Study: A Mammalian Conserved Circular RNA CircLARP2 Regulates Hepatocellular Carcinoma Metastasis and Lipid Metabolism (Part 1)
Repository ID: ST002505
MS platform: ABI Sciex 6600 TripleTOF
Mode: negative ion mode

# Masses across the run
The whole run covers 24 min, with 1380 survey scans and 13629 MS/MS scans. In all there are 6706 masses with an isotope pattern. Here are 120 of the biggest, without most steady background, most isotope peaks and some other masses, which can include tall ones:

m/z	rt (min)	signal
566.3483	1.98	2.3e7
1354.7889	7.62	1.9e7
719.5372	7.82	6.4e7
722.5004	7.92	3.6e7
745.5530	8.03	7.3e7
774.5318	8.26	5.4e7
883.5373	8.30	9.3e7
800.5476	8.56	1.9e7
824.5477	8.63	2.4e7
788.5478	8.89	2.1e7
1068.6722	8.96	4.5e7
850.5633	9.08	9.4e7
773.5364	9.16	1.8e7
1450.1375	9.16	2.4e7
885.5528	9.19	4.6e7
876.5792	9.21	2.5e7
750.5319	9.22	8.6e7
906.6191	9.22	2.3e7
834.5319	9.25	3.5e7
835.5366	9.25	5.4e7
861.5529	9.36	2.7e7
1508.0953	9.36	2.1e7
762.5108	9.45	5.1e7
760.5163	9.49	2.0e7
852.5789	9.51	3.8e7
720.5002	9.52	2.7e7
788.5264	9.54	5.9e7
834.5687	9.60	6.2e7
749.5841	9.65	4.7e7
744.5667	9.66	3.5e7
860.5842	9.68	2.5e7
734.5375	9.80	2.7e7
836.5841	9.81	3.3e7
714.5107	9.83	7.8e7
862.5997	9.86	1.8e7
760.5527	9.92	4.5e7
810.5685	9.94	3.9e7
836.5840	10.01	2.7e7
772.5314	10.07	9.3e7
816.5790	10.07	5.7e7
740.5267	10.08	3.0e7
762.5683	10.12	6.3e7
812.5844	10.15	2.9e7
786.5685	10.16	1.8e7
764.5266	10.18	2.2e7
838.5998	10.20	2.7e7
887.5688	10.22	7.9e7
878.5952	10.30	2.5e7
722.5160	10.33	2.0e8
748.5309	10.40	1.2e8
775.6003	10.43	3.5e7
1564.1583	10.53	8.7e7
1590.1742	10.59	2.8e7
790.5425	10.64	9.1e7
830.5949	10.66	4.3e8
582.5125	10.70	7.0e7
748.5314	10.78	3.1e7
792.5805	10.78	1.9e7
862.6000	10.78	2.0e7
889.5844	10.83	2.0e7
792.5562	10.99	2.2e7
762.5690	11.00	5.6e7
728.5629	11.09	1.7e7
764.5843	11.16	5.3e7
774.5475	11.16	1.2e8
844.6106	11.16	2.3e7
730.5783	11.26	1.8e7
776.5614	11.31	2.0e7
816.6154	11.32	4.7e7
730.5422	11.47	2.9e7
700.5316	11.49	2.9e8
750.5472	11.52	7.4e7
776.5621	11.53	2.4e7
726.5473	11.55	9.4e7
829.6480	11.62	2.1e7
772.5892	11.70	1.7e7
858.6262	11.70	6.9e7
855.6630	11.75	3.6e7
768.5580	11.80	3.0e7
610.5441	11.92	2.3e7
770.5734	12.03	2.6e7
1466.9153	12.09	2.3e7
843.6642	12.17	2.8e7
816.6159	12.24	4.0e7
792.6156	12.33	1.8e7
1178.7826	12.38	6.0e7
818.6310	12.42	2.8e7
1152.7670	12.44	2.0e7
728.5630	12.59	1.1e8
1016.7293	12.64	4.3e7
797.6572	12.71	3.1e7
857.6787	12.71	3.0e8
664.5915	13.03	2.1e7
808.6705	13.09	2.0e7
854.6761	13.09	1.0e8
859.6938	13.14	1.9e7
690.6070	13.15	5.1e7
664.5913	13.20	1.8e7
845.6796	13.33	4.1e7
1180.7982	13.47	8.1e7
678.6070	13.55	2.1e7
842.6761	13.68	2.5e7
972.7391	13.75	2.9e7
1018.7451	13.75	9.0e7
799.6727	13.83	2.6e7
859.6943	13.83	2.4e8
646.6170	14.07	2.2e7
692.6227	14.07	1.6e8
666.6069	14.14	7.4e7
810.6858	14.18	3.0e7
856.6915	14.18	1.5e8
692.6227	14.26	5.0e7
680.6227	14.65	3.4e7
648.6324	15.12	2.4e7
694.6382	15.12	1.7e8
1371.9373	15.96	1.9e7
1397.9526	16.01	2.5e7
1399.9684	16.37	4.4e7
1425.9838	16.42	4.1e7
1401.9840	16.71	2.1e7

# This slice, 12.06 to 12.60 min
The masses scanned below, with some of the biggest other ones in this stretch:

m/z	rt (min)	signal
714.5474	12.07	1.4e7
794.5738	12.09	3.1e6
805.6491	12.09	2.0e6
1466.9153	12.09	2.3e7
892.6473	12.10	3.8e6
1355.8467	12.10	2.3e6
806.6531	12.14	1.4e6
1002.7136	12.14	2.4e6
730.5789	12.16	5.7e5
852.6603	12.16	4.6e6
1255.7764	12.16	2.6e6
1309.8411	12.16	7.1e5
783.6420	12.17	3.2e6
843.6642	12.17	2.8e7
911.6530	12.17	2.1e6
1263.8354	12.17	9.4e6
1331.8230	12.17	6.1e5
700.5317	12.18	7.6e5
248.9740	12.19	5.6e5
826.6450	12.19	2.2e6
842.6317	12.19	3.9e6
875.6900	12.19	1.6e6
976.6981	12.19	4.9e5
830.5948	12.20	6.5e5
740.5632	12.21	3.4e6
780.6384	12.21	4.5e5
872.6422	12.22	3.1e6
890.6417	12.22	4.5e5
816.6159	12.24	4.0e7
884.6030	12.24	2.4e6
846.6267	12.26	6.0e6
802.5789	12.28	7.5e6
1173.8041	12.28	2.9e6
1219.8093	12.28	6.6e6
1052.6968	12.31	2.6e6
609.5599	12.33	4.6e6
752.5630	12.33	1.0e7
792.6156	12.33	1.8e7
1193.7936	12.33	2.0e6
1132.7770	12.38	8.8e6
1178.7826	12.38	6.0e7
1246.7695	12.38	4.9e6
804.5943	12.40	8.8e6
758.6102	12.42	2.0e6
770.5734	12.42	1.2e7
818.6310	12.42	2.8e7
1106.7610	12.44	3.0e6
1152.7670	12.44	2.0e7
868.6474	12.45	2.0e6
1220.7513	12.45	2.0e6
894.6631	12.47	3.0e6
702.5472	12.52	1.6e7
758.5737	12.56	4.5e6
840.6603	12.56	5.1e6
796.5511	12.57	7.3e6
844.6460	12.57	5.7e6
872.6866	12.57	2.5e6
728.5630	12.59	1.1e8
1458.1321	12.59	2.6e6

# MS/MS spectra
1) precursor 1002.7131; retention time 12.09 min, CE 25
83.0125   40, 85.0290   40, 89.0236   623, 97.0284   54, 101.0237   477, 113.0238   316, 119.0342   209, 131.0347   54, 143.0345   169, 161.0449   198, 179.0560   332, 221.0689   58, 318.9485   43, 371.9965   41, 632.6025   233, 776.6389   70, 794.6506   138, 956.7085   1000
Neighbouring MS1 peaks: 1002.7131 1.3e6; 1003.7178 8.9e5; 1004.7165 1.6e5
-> Composition C54H100NO15-; not identified further. Estimated probability 0.97.
Peak formulas, by exact mass: 956.7085 = C53H98NO13- loss of CH2O2 | 632.6025 = C41H78NO3- | 179.0560 = C6H11O6- | 143.0345 = C6H7O4- | 131.0347 = C5H7O4- | 85.0290 = C4H5O2-

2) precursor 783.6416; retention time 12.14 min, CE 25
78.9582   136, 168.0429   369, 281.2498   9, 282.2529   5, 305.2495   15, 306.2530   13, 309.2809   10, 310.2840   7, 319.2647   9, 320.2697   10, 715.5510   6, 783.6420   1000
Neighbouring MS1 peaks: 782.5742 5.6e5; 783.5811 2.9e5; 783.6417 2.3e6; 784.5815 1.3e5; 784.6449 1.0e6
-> Probably SM 40:2;O2, C45H89N2O6P, as [M-H]-. Estimated probability 0.87.
Peak formulas, by exact mass: 783.6420 = precursor | 305.2495 = C20H33O2- | 168.0429 = C4H11NO4P-

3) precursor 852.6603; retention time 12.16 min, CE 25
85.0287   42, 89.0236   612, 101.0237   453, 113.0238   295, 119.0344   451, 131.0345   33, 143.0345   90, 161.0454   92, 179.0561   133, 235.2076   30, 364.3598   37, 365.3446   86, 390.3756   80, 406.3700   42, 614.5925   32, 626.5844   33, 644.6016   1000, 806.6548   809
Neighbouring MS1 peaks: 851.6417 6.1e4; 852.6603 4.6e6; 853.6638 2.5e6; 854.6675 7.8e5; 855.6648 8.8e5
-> Composition C49H90NO10-; not identified further. Estimated probability 0.99.
Peak formulas, by exact mass: 806.6548 = C48H88NO8- loss of CH2O2 | 644.6016 = C42H78NO3- | 406.3700 = C26H48NO2- | 390.3756 = C26H48NO- | 365.3446 = C24H45O2- | 179.0561 = C6H11O6- | 161.0454 = C6H9O5- | 143.0345 = C6H7O4- | 119.0344 = C4H7O4-

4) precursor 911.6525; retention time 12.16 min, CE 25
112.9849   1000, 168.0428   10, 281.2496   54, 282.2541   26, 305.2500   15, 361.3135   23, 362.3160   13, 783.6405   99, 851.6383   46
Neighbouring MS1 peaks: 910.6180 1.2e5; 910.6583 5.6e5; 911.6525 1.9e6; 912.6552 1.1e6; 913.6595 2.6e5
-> Best ion formula, uncertain: C48H93N2NaO10P-. This ion alone may not settle the call.

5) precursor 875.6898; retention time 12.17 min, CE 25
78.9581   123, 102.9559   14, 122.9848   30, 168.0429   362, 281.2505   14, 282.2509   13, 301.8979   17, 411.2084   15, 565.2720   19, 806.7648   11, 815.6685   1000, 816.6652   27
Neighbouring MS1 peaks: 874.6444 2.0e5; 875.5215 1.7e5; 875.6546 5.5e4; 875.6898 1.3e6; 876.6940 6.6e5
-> Probably SM 42:1;O3, C47H95N2O7P, as [M+HCOO]-. Estimated probability 0.85.
Peak formulas, by exact mass: 815.6685 = C46H92N2O7P- loss of C2H4O2 | 168.0429 = C4H11NO4P-

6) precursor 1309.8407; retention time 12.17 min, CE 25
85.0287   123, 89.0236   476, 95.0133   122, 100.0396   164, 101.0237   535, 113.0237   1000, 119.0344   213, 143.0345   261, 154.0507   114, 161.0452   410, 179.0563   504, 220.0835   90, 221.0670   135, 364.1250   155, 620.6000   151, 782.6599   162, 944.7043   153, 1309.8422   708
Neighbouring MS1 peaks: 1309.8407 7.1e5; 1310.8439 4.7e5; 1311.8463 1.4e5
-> Composition C66H121N2O23-; not identified further.

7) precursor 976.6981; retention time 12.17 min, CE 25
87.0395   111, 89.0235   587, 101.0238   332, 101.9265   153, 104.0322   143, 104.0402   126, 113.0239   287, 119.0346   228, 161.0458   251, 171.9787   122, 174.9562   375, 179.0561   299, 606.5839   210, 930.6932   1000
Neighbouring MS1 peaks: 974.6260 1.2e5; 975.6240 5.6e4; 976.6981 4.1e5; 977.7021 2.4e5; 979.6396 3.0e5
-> Composition C52H98NO15-; not identified further. Estimated probability 0.97. Class: Sphingolipids.
Peak formulas, by exact mass: 930.6932 = C51H96NO13- loss of CH2O2 | 606.5839 = C39H76NO3- | 179.0561 = C6H11O6- | 161.0458 = C6H9O5- | 119.0346 = C4H7O4- | 113.0239 = C5H5O3- | 101.0238 = C4H5O3-

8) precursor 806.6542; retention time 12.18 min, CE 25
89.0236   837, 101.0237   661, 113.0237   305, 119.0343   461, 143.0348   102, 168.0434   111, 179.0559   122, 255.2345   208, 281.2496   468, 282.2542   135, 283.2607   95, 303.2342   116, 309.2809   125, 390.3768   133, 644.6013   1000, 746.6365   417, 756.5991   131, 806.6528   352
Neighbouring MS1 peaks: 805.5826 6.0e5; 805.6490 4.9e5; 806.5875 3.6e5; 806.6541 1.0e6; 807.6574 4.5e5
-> Composition C48H88NO8-; not identified further.

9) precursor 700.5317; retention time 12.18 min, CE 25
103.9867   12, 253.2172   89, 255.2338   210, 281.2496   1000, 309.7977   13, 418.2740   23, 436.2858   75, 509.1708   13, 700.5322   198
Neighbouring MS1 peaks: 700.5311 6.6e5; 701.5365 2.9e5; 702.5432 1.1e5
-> C39H75NO7P-; most likely C39H76NO7P as [M-H]-. No structure assigned. Estimated probability 0.99. Class: Glycerophospholipids.
Peak formulas, by exact mass: 700.5322 = precursor | 436.2858 = C21H43NO6P- | 281.2496 = C18H33O2- | 255.2338 = C16H31O2- | 253.2172 = C16H29O2-

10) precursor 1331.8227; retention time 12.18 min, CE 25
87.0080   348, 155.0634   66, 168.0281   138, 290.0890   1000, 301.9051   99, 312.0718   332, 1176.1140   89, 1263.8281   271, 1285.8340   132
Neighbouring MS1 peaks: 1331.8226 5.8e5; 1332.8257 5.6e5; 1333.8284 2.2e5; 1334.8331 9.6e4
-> Appears at about the same time as scan 6, and the two masses fit one molecule, C65H120N2O21, as [M+HCOO]- there and [M-H+HCOONa]- here. [M-H+HCOONa]- of C65H120N2O21; a weak lead is GM3 d20:0/22:1, CCCCCCCCC=CCCCCCCCCCCCC(=O)NC(COC1OC(CO)C(OC2OC(CO)C(O)C(OC3(C(=O)O)CC(O)C(NC(C)=O)C(C(O)C(O)CO)O3)C2O)C(O)C1O)C(O)CCCCCCCCCCCCCCCCC or something close to it. Estimated probability 0.51. Class: Sphingolipids. This ion alone may not settle the call.
Peak formulas, by exact mass: 312.0718 = C11H15NNaO8- | 290.0890 = C11H16NO8- | 168.0281 = C5H7NNaO4-

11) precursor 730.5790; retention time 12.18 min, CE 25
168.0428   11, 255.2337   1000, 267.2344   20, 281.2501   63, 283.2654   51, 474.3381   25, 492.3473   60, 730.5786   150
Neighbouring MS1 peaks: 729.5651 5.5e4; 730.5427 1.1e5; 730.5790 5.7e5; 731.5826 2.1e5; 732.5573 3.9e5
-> Composition C41H81NO7P-; not identified further. Estimated probability 0.98. Class: Glycerophospholipids.
Peak formulas, by exact mass: 730.5786 = precursor | 492.3473 = C25H51NO6P- | 283.2654 = C18H35O2- | 281.2501 = C18H33O2- | 255.2337 = C16H31O2-

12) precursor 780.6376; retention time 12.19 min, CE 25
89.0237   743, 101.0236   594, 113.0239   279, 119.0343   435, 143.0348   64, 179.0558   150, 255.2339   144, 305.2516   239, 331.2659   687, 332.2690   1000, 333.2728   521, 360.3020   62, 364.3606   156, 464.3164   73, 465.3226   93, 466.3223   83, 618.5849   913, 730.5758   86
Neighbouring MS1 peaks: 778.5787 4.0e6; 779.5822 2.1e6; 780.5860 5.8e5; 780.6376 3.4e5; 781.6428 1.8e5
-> Composition C46H86NO8-; not identified further. The spectrum may be mixed.

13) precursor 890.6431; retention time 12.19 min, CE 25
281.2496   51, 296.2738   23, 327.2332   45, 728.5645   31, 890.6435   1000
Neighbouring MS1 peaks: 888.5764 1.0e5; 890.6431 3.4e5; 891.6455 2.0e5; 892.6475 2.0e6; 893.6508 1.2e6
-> C48H92NO11S-; most likely C48H93NO11S as [M-H]-. No structure assigned. Estimated probability 0.81. Class: Sphingolipids.
Peak formulas, by exact mass: 890.6435 = precursor | 327.2332 = C22H31O2- | 281.2496 = C18H33O2-

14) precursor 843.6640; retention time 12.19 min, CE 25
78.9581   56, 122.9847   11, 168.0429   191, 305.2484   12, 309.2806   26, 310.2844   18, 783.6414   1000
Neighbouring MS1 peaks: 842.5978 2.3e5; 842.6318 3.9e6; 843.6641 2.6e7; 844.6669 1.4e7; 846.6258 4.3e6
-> Lipid: SM 41:2;O2 (C46H91N2O6P, [M+HCOO]-).
Peak formulas, by exact mass: 783.6414 = C45H88N2O6P- loss of C2H4O2 | 168.0429 = C4H11NO4P-

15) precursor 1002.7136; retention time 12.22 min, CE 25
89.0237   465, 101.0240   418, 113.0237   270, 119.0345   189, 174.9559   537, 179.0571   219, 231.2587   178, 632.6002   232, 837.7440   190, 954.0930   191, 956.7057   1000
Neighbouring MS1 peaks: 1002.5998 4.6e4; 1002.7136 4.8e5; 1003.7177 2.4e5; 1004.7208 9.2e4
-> Composition C54H100NO15-; not identified further. Estimated probability 0.97. Class: Sphingolipids.
Peak formulas, by exact mass: 956.7057 = C53H98NO13- loss of CH2O2 | 632.6002 = C41H78NO3- | 179.0571 = C6H11O6- | 119.0345 = C4H7O4- | 101.0240 = C4H5O3-

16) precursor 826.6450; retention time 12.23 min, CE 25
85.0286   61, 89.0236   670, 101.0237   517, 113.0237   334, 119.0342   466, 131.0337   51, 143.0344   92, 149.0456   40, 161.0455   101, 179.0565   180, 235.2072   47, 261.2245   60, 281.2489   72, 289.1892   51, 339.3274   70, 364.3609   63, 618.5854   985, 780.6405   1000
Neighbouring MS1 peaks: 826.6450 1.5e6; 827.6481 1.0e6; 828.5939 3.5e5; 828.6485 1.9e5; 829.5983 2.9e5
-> Appears at about the same time as scan 12, and the two masses fit one molecule, C46H87NO8, as [M-H]- there and [M+HCOO]- here. So this ion is probably C47H88NO10-.
Peak formulas, by exact mass: 780.6405 = C46H86NO8- loss of CH2O2 | 618.5854 = C40H76NO3- | 339.3274 = C22H43O2- | 281.2489 = C18H33O2- | 235.2072 = C16H27O- | 179.0565 = C6H11O6- | 161.0455 = C6H9O5- | 149.0456 = C5H9O5-

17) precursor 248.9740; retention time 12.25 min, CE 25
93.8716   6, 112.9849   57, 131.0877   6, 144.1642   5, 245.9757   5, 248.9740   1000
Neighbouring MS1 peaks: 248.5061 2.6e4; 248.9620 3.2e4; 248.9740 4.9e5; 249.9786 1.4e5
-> Reads as inorganic or metal-containing ion. Estimated probability 0.65.

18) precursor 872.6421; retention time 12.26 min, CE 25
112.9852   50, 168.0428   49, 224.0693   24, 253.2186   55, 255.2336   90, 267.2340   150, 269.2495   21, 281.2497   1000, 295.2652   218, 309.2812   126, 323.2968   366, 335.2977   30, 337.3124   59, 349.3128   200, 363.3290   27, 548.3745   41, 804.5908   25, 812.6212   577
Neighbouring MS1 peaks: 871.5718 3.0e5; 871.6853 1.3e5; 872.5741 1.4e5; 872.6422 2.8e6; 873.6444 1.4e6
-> PC 39:2, C47H90NO8P, [M+HCOO]-; phosphatidylcholine by its class-specific fragments. Only the total of carbons and double bonds is known.
Peak formulas, by exact mass: 812.6212 = C46H87NO8P- loss of C2H4O2 | 548.3745 = C28H55NO7P- | 349.3128 = C23H41O2- | 337.3124 = C22H41O2- | 323.2968 = C21H39O2- | 309.2812 = C20H37O2- | 295.2652 = C19H35O2- | 281.2497 = C18H33O2- | 267.2340 = C17H31O2- | 255.2336 = C16H31O2- | 253.2186 = C16H29O2- | 168.0428 = C4H11NO4P-

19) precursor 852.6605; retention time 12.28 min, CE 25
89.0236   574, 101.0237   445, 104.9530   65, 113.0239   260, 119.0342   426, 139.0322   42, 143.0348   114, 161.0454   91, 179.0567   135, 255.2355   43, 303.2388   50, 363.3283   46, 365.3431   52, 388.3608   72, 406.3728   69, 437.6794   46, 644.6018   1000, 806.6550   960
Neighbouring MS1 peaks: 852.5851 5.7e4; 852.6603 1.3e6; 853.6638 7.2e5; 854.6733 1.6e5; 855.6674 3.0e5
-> Composition C49H90NO10-; not identified further. Estimated probability 0.99. Class: Sphingolipids.
Peak formulas, by exact mass: 806.6550 = C48H88NO8- loss of CH2O2 | 644.6018 = C42H78NO3- | 388.3608 = C26H46NO- | 365.3431 = C24H45O2- | 363.3283 = C24H43O2- | 179.0567 = C6H11O6- | 161.0454 = C6H9O5- | 143.0348 = C6H7O4- | 113.0239 = C5H5O3-

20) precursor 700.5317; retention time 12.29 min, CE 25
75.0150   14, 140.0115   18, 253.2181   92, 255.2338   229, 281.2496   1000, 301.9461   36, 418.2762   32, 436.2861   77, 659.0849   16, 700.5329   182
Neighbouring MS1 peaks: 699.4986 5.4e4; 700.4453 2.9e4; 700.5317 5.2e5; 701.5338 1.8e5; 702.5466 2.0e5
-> C39H75NO7P-; most likely C39H76NO7P as [M-H]-. No structure assigned. Estimated probability 0.99. Class: Glycerophospholipids.
Peak formulas, by exact mass: 700.5329 = precursor | 436.2861 = C21H43NO6P- | 281.2496 = C18H33O2- | 255.2338 = C16H31O2- | 253.2181 = C16H29O2-

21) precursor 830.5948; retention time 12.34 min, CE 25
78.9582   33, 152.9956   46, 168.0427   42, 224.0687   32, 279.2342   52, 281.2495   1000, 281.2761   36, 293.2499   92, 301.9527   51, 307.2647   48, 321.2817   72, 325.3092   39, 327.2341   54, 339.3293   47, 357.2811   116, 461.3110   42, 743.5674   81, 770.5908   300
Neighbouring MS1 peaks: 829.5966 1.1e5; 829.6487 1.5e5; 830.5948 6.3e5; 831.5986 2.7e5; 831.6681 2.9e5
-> Composition C45H85NO10P-; not identified further. Estimated probability 0.99. Class: Glycerophospholipids.
Peak formulas, by exact mass: 357.2811 = C24H37O2- | 327.2341 = C22H31O2- | 321.2817 = C21H37O2- | 307.2647 = C20H35O2- | 293.2499 = C19H33O2- | 281.2495 = C18H33O2- | 279.2342 = C18H31O2- | 168.0427 = C4H11NO4P- | 152.9956 = C3H6O5P-

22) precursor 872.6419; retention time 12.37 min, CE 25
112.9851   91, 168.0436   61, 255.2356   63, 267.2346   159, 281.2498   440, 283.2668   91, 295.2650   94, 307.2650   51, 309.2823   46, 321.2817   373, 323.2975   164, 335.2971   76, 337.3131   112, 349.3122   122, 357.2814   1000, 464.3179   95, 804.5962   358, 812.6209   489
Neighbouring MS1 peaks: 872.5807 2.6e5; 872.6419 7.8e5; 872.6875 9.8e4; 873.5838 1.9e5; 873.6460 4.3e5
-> Fragments are those of a phosphatidylcholine. Mass fits PC 39:2, C47H90NO8P, as [M+HCOO]-.
Peak formulas, by exact mass: 812.6209 = C46H87NO8P- loss of C2H4O2 | 804.5962 = C47H83NO7P- | 464.3179 = C30H42NO3- | 357.2814 = C24H37O2- | 349.3122 = C23H41O2- | 337.3131 = C22H41O2- | 335.2971 = C22H39O2- | 323.2975 = C21H39O2- | 321.2817 = C21H37O2- | 307.2650 = C20H35O2- | 295.2650 = C19H35O2- | 281.2498 = C18H33O2- | 267.2346 = C17H31O2- | 168.0436 = C4H11NO4P-

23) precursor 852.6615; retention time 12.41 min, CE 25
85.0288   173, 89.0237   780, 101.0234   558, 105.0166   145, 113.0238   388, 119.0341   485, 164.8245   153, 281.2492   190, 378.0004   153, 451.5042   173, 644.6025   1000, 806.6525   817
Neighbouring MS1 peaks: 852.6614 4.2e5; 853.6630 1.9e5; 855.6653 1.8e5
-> Composition C49H90NO10-; not identified further. Estimated probability 0.99.
Peak formulas, by exact mass: 806.6525 = C48H88NO8- loss of CH2O2 | 644.6025 = C42H78NO3- | 281.2492 = C18H33O2- | 89.0237 = C3H5O3- | 85.0288 = C4H5O2-

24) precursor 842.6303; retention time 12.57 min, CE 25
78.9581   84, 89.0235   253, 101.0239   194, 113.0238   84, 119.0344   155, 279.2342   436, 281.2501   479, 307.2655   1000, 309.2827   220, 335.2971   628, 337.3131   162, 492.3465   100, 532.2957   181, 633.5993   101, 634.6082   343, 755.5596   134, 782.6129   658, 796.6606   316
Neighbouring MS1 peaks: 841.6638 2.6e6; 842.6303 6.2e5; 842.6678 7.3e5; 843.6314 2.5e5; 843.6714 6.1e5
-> Tentatively the lipid PC O-38:3 (C46H88NO7P, [M+HCOO]-). Estimated probability 0.56. The spectrum may be mixed.
Peak formulas, by exact mass: 755.5596 = C43H80O8P- loss of C4H9NO | 492.3465 = C25H51NO6P- | 337.3131 = C22H41O2- | 335.2971 = C22H39O2- | 307.2655 = C20H35O2- | 281.2501 = C18H33O2- | 279.2342 = C18H31O2- | 119.0344 = C4H7O4- | 113.0238 = C5H5O3- | 101.0239 = C4H5O3-

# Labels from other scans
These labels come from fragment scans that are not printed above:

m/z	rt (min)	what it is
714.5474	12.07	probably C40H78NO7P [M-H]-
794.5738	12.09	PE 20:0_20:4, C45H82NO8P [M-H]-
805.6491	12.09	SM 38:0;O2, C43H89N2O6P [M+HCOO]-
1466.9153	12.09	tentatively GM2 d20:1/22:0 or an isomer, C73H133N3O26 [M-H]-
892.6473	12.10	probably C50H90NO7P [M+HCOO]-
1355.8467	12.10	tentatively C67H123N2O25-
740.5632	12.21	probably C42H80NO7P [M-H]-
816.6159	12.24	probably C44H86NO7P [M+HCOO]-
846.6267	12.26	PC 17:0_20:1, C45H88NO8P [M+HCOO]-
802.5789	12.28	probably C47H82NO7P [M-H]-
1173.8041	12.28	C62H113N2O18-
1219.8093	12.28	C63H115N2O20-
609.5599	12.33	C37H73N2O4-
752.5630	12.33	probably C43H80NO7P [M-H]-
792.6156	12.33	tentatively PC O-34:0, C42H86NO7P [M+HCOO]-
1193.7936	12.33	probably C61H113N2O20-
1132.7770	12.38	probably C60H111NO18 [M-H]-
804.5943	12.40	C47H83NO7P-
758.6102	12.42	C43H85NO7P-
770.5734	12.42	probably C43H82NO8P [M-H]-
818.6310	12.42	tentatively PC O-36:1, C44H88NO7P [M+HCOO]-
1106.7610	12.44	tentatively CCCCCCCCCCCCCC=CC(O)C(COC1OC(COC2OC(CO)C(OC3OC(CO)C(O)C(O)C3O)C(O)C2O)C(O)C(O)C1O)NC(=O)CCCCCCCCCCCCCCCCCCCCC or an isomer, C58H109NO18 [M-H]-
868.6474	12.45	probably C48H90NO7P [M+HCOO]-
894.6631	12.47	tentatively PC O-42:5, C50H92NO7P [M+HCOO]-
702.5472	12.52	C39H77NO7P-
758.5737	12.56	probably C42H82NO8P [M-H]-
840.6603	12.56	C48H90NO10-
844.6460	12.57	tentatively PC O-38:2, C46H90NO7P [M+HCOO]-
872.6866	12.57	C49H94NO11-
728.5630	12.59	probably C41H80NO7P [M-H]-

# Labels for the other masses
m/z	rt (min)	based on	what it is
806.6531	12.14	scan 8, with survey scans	probably an isotope peak of 805.6491, and not the ion that its scan alone suggests
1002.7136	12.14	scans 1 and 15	C54H100NO15-
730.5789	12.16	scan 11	C41H81NO7P-
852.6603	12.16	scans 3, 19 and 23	C49H90NO10-
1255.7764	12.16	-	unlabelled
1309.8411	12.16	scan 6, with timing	probably [M+HCOO]- of the molecule that gives 1331.8230 (tentatively GM3 d20:0/22:1 or an isomer)
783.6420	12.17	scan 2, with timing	likely SM 40:2;O2, C45H89N2O6P [M-H]-, though it may just be an in-source fragment of the molecule that gives 843.6642 (SM 41:2;O2)
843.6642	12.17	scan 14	SM 41:2;O2, C46H91N2O6P [M+HCOO]-
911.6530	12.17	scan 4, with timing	probably [M+HCOO+HCOONa]- of the molecule that gives 843.6642 (SM 41:2;O2)
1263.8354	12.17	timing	probably [M-H]- of the molecule that gives 1331.8230 (tentatively GM3 d20:0/22:1 or an isomer)
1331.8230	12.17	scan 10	tentatively GM3 d20:0/22:1 or an isomer, C65H120N2O21 [M-H+HCOONa]-
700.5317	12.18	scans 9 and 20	probably C39H76NO7P [M-H]-
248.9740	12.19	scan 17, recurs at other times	probably an inorganic or metal-containing ion (perhaps background, or a peak's tail)
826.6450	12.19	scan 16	C47H88NO10-
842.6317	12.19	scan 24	tentatively PC O-38:3, C46H88NO7P [M+HCOO]- (the spectrum may be mixed)
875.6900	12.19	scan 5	likely SM 42:1;O3, C47H95N2O7P [M+HCOO]-
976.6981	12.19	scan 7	C52H98NO15-
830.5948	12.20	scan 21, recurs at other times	C45H85NO10P- (perhaps background, or a peak's tail)
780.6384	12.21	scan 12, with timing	C46H86NO8-, probably an in-source fragment of the molecule that gives 826.6450 (C47H88NO10-)
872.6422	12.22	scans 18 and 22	PC 39:2, C47H90NO8P [M+HCOO]-
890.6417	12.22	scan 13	probably C48H93NO11S [M-H]-
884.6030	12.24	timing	probably [M+HCOO+HCOONa]- of the molecule that gives 816.6159 (C44H86NO7P)
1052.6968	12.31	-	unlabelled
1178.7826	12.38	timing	probably [M+HCOO]- of the molecule that gives 1132.7770 (C60H111NO18)
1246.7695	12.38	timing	probably [M+CF3COO]- of the molecule that gives 1132.7770 (C60H111NO18)
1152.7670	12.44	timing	probably [M+HCOO]- of the molecule that gives 1106.7610 (C58H109NO18)
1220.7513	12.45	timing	probably [M+CF3COO]- of the molecule that gives 1106.7610 (C58H109NO18)
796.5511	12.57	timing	probably [M-H+HCOONa]- of the molecule that gives 728.5630 (C41H80NO7P)
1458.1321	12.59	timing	probably [2M-H]- of the molecule that gives 728.5630 (C41H80NO7P)

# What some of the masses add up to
- At 12.17 min, 2 masses probably come from one molecule, SM 41:2;O2 (C46H91N2O6P): 843.6642 [M+HCOO]- and 911.6530 [M+HCOO+HCOONa]-.
- At 12.17 min, 3 masses probably come from one molecule, tentatively GM3 d20:0/22:1 or an isomer (C65H120N2O21): 1331.8230 [M-H+HCOONa]-, 1263.8354 [M-H]- and 1309.8411 [M+HCOO]-.
- At 12.24 min, 2 masses probably come from one molecule, C44H86NO7P: 816.6159 [M+HCOO]- and 884.6030 [M+HCOO+HCOONa]-.
- At 12.38 min, 3 masses probably come from one molecule, C60H111NO18: 1132.7770 [M-H]-, 1178.7826 [M+HCOO]- and 1246.7695 [M+CF3COO]-.
- At 12.44 min, 3 masses probably come from one molecule, tentatively CCCCCCCCCCCCCC=CC(O)C(COC1OC(COC2OC(CO)C(OC3OC(CO)C(O)C(O)C3O)C(O)C2O)C(O)C(O)C1O)NC(=O)CCCCCCCCCCCCCCCCCCCCC or an isomer (C58H109NO18): 1106.7610 [M-H]-, 1152.7670 [M+HCOO]- and 1220.7513 [M+CF3COO]-.
- At 12.59 min, 3 masses probably come from one molecule, C41H80NO7P: 728.5630 [M-H]-, 796.5511 [M-H+HCOONa]- and 1458.1321 [2M-H]-.